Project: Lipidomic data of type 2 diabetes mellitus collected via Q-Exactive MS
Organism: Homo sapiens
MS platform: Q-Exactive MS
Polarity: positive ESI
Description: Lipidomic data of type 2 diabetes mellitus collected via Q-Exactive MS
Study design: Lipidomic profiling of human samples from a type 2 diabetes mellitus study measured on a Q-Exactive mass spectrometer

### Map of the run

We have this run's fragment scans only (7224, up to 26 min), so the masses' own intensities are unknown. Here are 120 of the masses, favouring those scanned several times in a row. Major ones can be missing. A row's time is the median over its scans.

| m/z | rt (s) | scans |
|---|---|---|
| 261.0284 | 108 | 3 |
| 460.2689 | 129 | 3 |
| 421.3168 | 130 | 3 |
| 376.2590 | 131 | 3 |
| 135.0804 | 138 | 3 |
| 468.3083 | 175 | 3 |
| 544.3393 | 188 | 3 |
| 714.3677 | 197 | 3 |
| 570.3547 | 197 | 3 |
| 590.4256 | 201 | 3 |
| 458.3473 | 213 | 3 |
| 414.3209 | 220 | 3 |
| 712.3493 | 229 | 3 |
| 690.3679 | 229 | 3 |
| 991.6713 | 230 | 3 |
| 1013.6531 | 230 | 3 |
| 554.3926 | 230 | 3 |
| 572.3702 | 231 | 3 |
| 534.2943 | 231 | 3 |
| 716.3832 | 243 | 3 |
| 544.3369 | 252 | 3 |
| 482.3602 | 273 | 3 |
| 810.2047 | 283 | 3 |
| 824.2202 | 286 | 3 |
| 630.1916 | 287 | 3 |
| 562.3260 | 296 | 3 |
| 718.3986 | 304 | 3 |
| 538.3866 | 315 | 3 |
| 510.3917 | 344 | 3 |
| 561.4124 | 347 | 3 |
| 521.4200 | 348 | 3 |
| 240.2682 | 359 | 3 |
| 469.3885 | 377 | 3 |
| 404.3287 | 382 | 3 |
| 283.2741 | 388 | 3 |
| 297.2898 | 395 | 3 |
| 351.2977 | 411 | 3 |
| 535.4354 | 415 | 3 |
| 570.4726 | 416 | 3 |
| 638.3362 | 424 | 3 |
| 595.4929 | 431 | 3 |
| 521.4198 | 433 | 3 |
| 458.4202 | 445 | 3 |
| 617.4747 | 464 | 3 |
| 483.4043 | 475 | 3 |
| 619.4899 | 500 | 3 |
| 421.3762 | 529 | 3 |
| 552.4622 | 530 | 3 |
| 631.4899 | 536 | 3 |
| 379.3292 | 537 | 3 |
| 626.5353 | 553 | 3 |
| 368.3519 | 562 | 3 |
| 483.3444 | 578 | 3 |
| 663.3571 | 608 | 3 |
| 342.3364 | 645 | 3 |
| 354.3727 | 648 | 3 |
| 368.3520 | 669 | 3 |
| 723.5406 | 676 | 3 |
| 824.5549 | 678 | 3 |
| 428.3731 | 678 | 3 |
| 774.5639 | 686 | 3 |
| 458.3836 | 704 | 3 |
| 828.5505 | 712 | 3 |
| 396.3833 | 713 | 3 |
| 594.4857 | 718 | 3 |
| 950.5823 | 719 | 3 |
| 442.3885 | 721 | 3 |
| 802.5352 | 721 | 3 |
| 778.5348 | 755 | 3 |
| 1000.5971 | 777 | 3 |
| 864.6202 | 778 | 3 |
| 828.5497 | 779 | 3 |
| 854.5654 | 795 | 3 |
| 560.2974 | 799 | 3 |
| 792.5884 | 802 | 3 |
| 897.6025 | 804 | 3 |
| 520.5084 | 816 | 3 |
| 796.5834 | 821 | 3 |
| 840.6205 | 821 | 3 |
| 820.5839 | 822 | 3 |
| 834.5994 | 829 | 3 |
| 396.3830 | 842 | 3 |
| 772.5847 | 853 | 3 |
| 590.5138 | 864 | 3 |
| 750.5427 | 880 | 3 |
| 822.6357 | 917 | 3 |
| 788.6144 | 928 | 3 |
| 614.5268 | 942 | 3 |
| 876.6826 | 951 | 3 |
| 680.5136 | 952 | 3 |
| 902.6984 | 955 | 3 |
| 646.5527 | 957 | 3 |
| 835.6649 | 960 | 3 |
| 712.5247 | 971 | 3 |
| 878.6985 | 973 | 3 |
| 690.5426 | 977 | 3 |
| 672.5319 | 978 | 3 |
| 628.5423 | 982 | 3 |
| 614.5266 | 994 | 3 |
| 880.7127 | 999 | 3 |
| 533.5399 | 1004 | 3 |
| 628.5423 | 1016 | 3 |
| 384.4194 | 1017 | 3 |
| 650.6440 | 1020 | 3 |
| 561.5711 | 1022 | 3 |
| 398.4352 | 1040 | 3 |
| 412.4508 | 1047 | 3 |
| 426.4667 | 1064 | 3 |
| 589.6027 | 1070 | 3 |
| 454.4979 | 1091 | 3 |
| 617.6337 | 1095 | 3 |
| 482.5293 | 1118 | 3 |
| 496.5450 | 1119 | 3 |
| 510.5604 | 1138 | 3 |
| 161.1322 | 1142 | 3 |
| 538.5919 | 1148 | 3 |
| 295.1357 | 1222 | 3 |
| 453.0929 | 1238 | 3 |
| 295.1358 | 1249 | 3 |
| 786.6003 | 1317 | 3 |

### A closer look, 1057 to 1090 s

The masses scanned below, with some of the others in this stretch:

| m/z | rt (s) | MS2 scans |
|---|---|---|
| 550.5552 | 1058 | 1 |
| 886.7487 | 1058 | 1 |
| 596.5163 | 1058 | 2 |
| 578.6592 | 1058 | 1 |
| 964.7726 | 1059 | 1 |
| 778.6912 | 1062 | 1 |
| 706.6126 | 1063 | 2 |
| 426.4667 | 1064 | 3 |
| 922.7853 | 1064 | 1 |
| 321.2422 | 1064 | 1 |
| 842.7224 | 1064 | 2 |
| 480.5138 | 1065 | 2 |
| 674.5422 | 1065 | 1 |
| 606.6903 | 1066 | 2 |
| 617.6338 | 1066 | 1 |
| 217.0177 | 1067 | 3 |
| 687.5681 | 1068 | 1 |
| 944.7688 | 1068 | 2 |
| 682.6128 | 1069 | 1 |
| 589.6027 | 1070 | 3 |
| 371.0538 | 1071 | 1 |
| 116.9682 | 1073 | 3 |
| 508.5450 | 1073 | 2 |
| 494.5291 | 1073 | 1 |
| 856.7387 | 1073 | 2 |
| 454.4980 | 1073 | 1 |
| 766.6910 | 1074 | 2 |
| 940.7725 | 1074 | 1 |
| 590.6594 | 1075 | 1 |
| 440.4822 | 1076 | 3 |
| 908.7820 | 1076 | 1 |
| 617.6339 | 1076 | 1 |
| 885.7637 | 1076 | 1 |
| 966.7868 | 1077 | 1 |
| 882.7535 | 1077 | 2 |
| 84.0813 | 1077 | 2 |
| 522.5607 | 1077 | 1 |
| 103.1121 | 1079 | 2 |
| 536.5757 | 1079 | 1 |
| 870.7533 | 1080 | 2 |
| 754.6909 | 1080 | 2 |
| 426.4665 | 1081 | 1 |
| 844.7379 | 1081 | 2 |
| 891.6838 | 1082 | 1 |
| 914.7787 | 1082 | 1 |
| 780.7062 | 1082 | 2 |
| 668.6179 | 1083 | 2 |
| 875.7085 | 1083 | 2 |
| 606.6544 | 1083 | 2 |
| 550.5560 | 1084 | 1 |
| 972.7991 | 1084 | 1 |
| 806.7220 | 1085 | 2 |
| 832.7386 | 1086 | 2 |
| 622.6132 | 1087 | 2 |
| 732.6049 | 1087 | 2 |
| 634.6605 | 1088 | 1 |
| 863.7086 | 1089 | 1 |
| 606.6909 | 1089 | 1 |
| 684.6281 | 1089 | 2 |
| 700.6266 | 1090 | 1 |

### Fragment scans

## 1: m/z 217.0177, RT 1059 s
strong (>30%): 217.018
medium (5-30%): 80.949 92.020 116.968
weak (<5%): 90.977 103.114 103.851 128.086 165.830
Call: Likely inorganic or metal-containing ion.

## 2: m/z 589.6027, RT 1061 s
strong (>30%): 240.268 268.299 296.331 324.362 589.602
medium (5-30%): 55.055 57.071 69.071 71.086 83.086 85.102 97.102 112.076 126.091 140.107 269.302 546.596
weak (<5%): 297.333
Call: Fragments with one fitting formula: 140.107 C8H14NO+, 112.076 C6H10NO+, 97.102 C7H13+, 85.102 C6H13+, 83.086 C6H11+, 71.086 C5H11+, 69.071 C5H9+.

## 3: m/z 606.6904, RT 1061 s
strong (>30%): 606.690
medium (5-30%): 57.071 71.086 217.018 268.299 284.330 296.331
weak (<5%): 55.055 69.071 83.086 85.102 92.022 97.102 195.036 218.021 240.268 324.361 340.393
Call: Ion C42H88N+, likely [M]+ of C42H88N; structure open.

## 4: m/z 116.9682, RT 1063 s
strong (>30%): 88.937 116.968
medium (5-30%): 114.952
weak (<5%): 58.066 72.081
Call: Likely inorganic or metal-containing ion.

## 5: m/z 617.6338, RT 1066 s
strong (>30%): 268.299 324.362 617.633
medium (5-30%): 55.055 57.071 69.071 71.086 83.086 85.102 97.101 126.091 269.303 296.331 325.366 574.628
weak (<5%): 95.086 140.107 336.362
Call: Tentative composition C41H81N2O+.

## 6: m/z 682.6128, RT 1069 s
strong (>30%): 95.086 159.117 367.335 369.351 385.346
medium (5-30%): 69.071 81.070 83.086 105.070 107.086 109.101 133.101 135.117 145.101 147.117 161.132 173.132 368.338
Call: Composition C45H80NO3+; not identified further. Class: Steroids and steroid derivatives. This scan alone may not settle the call.
Assigned peaks:
173.132: C13H17+
161.132: C12H17+
159.117: C12H15+
147.117: C11H15+
145.101: C11H13+
135.117: C10H15+
133.101: C10H13+
109.101: C8H13+
107.086: C8H11+
105.070: C8H9+
95.086: C7H11+
83.086: C6H11+
81.070: C6H9+
69.071: C5H9+

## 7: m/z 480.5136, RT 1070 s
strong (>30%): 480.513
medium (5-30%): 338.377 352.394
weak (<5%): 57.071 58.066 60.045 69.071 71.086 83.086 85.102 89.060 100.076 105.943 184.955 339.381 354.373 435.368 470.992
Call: Composition C32H66NO+; not identified further.
Assigned peaks:
480.513: C32H66NO+ (precursor)
354.373: C23H48NO+
352.394: C24H50N+
100.076: C5H10NO+
85.102: C6H13+
83.086: C6H11+
71.086: C5H11+
69.071: C5H9+
60.045: C2H6NO+
58.066: C3H8N+
57.071: C4H9+

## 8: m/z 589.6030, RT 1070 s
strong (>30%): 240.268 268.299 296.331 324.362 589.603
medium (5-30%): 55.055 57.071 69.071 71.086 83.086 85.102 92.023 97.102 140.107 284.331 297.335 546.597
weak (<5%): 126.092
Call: Fragments with one fitting formula: 140.107 C8H14NO+, 97.102 C7H13+, 85.102 C6H13+, 83.086 C6H11+, 69.071 C5H9+.

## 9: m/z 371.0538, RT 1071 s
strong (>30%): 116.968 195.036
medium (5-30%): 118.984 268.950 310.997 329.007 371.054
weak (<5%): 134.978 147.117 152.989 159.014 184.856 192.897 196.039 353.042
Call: Likely metal adduct ion.

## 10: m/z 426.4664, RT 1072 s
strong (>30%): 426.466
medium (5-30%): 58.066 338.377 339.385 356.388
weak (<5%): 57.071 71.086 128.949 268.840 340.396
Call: Composition C28H60NO+; not identified further.

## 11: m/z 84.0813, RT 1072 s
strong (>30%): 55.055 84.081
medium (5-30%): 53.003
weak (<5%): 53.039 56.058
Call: Tentative composition C5H10N+.
Assigned peaks:
84.081: C5H10N+ (precursor)
55.055: C4H7+ loss of CH3N

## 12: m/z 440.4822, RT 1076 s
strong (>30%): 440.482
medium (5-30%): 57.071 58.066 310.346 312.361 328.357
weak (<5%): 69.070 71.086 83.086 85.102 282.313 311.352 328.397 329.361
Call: Composition C29H62NO+; not identified further.

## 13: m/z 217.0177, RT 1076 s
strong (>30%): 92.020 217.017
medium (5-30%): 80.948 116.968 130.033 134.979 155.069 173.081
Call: Likely inorganic or metal-containing ion. This scan alone may not settle the call.

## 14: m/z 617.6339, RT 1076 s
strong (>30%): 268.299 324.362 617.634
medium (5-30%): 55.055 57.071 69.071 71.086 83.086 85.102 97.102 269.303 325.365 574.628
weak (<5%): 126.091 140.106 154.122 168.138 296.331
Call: Tentative composition C41H81N2O+.

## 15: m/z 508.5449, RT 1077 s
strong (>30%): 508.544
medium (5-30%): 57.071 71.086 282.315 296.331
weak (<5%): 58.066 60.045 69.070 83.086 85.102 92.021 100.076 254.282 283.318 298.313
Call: Composition C34H70NO+; not identified further.
Assigned peaks:
508.544: C34H70NO+ (precursor)
100.076: C5H10NO+
85.102: C6H13+
71.086: C5H11+
69.070: C5H9+
60.045: C2H6NO+
58.066: C3H8N+
57.071: C4H9+

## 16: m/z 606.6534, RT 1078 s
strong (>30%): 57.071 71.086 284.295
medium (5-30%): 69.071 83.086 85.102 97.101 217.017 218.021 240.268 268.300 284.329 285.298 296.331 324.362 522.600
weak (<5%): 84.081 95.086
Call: Fragments with one fitting formula: 97.101 C7H13+, 85.102 C6H13+, 83.086 C6H11+, 71.086 C5H11+, 69.071 C5H9+.

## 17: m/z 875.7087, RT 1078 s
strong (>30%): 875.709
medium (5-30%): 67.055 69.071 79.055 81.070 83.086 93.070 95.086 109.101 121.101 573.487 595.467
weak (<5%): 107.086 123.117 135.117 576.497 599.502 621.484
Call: Tentative composition C55H96NaO6+.
Assigned peaks:
875.709: C55H96NaO6+ (precursor)
599.502: C37H68NaO4+
135.117: C10H15+
123.117: C9H15+
121.101: C9H13+
109.101: C8H13+
107.086: C8H11+
95.086: C7H11+
93.070: C7H9+
83.086: C6H11+
81.070: C6H9+
79.055: C6H7+
69.071: C5H9+
67.055: C5H7+

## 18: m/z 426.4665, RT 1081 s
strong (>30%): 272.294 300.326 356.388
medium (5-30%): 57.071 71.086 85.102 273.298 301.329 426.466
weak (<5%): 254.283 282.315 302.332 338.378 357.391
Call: Composition C28H60NO+; not identified further.

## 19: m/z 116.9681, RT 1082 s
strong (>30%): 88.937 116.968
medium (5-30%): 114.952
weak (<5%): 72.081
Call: Likely inorganic or metal-containing ion.

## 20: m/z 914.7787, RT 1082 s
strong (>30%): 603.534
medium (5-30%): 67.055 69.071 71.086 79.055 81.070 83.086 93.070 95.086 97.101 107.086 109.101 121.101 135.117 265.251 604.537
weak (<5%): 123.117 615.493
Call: Composition C57H104NO7+; not identified further. Class: Glycerolipids.
Assigned peaks:
135.117: C10H15+
123.117: C9H15+
121.101: C9H13+
109.101: C8H13+
107.086: C8H11+
97.101: C7H13+
95.086: C7H11+
93.070: C7H9+
83.086: C6H11+
81.070: C6H9+
79.055: C6H7+
71.086: C5H11+
69.071: C5H9+
67.055: C5H7+

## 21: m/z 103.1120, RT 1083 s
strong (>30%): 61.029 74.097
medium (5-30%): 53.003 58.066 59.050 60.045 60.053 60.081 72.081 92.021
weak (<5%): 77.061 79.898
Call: Fragments with one fitting formula: 74.097 C4H12N+, 72.081 C4H10N+.

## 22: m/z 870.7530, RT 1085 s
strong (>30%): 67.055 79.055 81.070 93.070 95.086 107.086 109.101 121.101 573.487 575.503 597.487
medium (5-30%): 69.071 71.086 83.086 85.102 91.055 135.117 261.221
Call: triacylglycerol; TG 52:5; C55H96O6; [M+NH4]+.
Assigned peaks:
597.487: C39H65O4+
135.117: C10H15+
121.101: C9H13+
109.101: C8H13+
107.086: C8H11+
95.086: C7H11+
93.070: C7H9+
91.055: C7H7+
85.102: C6H13+
83.086: C6H11+
81.070: C6H9+
79.055: C6H7+
71.086: C5H11+
69.071: C5H9+
67.055: C5H7+

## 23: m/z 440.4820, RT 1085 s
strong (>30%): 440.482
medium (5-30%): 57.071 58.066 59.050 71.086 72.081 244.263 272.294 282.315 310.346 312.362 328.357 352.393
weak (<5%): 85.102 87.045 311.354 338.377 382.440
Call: Composition C29H62NO+; not identified further.

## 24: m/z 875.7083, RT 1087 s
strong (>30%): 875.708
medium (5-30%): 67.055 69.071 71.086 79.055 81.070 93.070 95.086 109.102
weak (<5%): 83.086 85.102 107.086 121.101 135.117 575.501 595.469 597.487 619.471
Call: Comes out with scan 22, and together they fit one molecule, C55H96O6, as [M+NH4]+ there and [M+Na]+ here. So this ion is probably C55H96NaO6+.
Assigned peaks:
875.708: C55H96NaO6+ (precursor)
619.471: C39H64NaO4+
597.487: C37H66NaO4+
575.501: C35H68NaO4+
135.117: C10H15+
121.101: C9H13+
109.102: C8H13+
107.086: C8H11+
95.086: C7H11+
93.070: C7H9+
85.102: C6H13+
83.086: C6H11+
81.070: C6H9+
79.055: C6H7+
71.086: C5H11+
69.071: C5H9+
67.055: C5H7+

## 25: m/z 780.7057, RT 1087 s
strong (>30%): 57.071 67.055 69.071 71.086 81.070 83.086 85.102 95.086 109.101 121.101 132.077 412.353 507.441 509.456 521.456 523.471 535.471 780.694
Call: Composition C48H94NO6+; not identified further. Class: Glycerolipids.
Assigned peaks:
521.456: C33H61O4+
507.441: C32H59O4+
121.101: C9H13+
109.101: C8H13+
95.086: C7H11+
85.102: C6H13+
83.086: C6H11+
81.070: C6H9+
71.086: C5H11+
69.071: C5H9+
67.055: C5H7+
57.071: C4H9+

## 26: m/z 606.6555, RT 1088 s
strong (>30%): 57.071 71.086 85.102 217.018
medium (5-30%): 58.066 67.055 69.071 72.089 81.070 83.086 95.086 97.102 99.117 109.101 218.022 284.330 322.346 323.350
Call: Fragments with one fitting formula: 109.101 C8H13+, 99.117 C7H15+, 97.102 C7H13+, 95.086 C7H11+, 85.102 C6H13+, 83.086 C6H11+, 81.070 C6H9+, 71.086 C5H11+, 67.055 C5H7+.

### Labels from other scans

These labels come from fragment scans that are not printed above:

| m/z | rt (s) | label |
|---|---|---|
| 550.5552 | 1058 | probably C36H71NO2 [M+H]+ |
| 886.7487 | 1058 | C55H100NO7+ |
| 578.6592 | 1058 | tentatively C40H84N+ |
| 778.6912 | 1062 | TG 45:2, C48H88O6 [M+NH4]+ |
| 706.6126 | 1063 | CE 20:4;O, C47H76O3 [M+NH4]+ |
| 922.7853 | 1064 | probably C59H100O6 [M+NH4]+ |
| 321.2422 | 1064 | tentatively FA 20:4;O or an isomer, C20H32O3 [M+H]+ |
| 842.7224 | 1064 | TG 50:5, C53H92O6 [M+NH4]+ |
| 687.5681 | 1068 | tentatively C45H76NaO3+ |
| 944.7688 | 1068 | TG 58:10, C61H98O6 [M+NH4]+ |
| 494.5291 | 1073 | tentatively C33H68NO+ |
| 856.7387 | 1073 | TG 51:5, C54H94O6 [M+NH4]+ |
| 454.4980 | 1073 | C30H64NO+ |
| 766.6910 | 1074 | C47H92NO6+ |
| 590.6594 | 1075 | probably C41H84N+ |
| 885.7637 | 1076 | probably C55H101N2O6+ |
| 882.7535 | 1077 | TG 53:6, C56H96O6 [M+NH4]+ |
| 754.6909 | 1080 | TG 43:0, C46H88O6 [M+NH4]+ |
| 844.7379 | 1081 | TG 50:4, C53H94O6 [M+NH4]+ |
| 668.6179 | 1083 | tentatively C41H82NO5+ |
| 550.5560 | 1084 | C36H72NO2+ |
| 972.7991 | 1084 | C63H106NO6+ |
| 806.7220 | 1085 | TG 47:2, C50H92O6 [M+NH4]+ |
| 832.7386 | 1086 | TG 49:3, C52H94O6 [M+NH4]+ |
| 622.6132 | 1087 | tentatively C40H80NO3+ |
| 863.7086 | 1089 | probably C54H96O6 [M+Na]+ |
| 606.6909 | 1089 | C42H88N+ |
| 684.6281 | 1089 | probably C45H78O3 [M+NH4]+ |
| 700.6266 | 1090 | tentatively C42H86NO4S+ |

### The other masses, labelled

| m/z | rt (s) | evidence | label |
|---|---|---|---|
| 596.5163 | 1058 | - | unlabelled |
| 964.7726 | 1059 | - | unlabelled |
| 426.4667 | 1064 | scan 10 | probably C28H60NO+ |
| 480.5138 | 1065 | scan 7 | C32H66NO+ |
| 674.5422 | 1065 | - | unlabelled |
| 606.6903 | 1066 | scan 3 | probably C42H88N [M]+ |
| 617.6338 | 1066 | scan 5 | tentatively C41H81N2O+ |
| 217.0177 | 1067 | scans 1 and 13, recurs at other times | probably an inorganic or metal-containing ion (perhaps background, or a peak's tail) |
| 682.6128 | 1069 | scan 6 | probably C45H80NO3+ |
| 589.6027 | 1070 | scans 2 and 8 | unlabelled |
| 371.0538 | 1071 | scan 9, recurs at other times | probably a metal adduct ion (perhaps background, or a peak's tail) |
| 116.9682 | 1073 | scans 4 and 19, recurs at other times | probably an inorganic or metal-containing ion (perhaps background, or a peak's tail) |
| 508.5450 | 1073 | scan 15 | C34H70NO+ |
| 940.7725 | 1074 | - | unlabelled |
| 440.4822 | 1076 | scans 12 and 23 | probably C29H62NO+ |
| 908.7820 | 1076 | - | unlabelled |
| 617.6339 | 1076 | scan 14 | tentatively C41H81N2O+ |
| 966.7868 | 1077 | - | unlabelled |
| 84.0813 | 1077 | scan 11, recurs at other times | tentatively C5H10N+ (perhaps background, or a peak's tail) |
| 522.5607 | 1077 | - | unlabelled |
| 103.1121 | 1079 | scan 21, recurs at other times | unlabelled (perhaps background, or a peak's tail) |
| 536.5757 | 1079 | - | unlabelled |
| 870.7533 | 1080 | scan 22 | TG 52:5, C55H96O6 [M+NH4]+ |
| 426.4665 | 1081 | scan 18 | probably C28H60NO+ |
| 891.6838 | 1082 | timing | probably [M+K]+ of the molecule that gives 870.7533 (TG 52:5) |
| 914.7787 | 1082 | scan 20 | C57H104NO7+ |
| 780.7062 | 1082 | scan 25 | C48H94NO6+ |
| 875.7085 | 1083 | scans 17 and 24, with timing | probably [M+Na]+ of the molecule that gives 870.7533 (TG 52:5) |
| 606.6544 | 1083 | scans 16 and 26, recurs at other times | unlabelled (perhaps background, or a peak's tail) |
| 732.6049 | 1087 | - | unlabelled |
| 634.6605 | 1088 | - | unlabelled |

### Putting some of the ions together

- At 1080 s, 3 masses probably come from one molecule, TG 52:5 (C55H96O6): 870.7533 [M+NH4]+, 875.7085 [M+Na]+ and 891.6838 [M+K]+.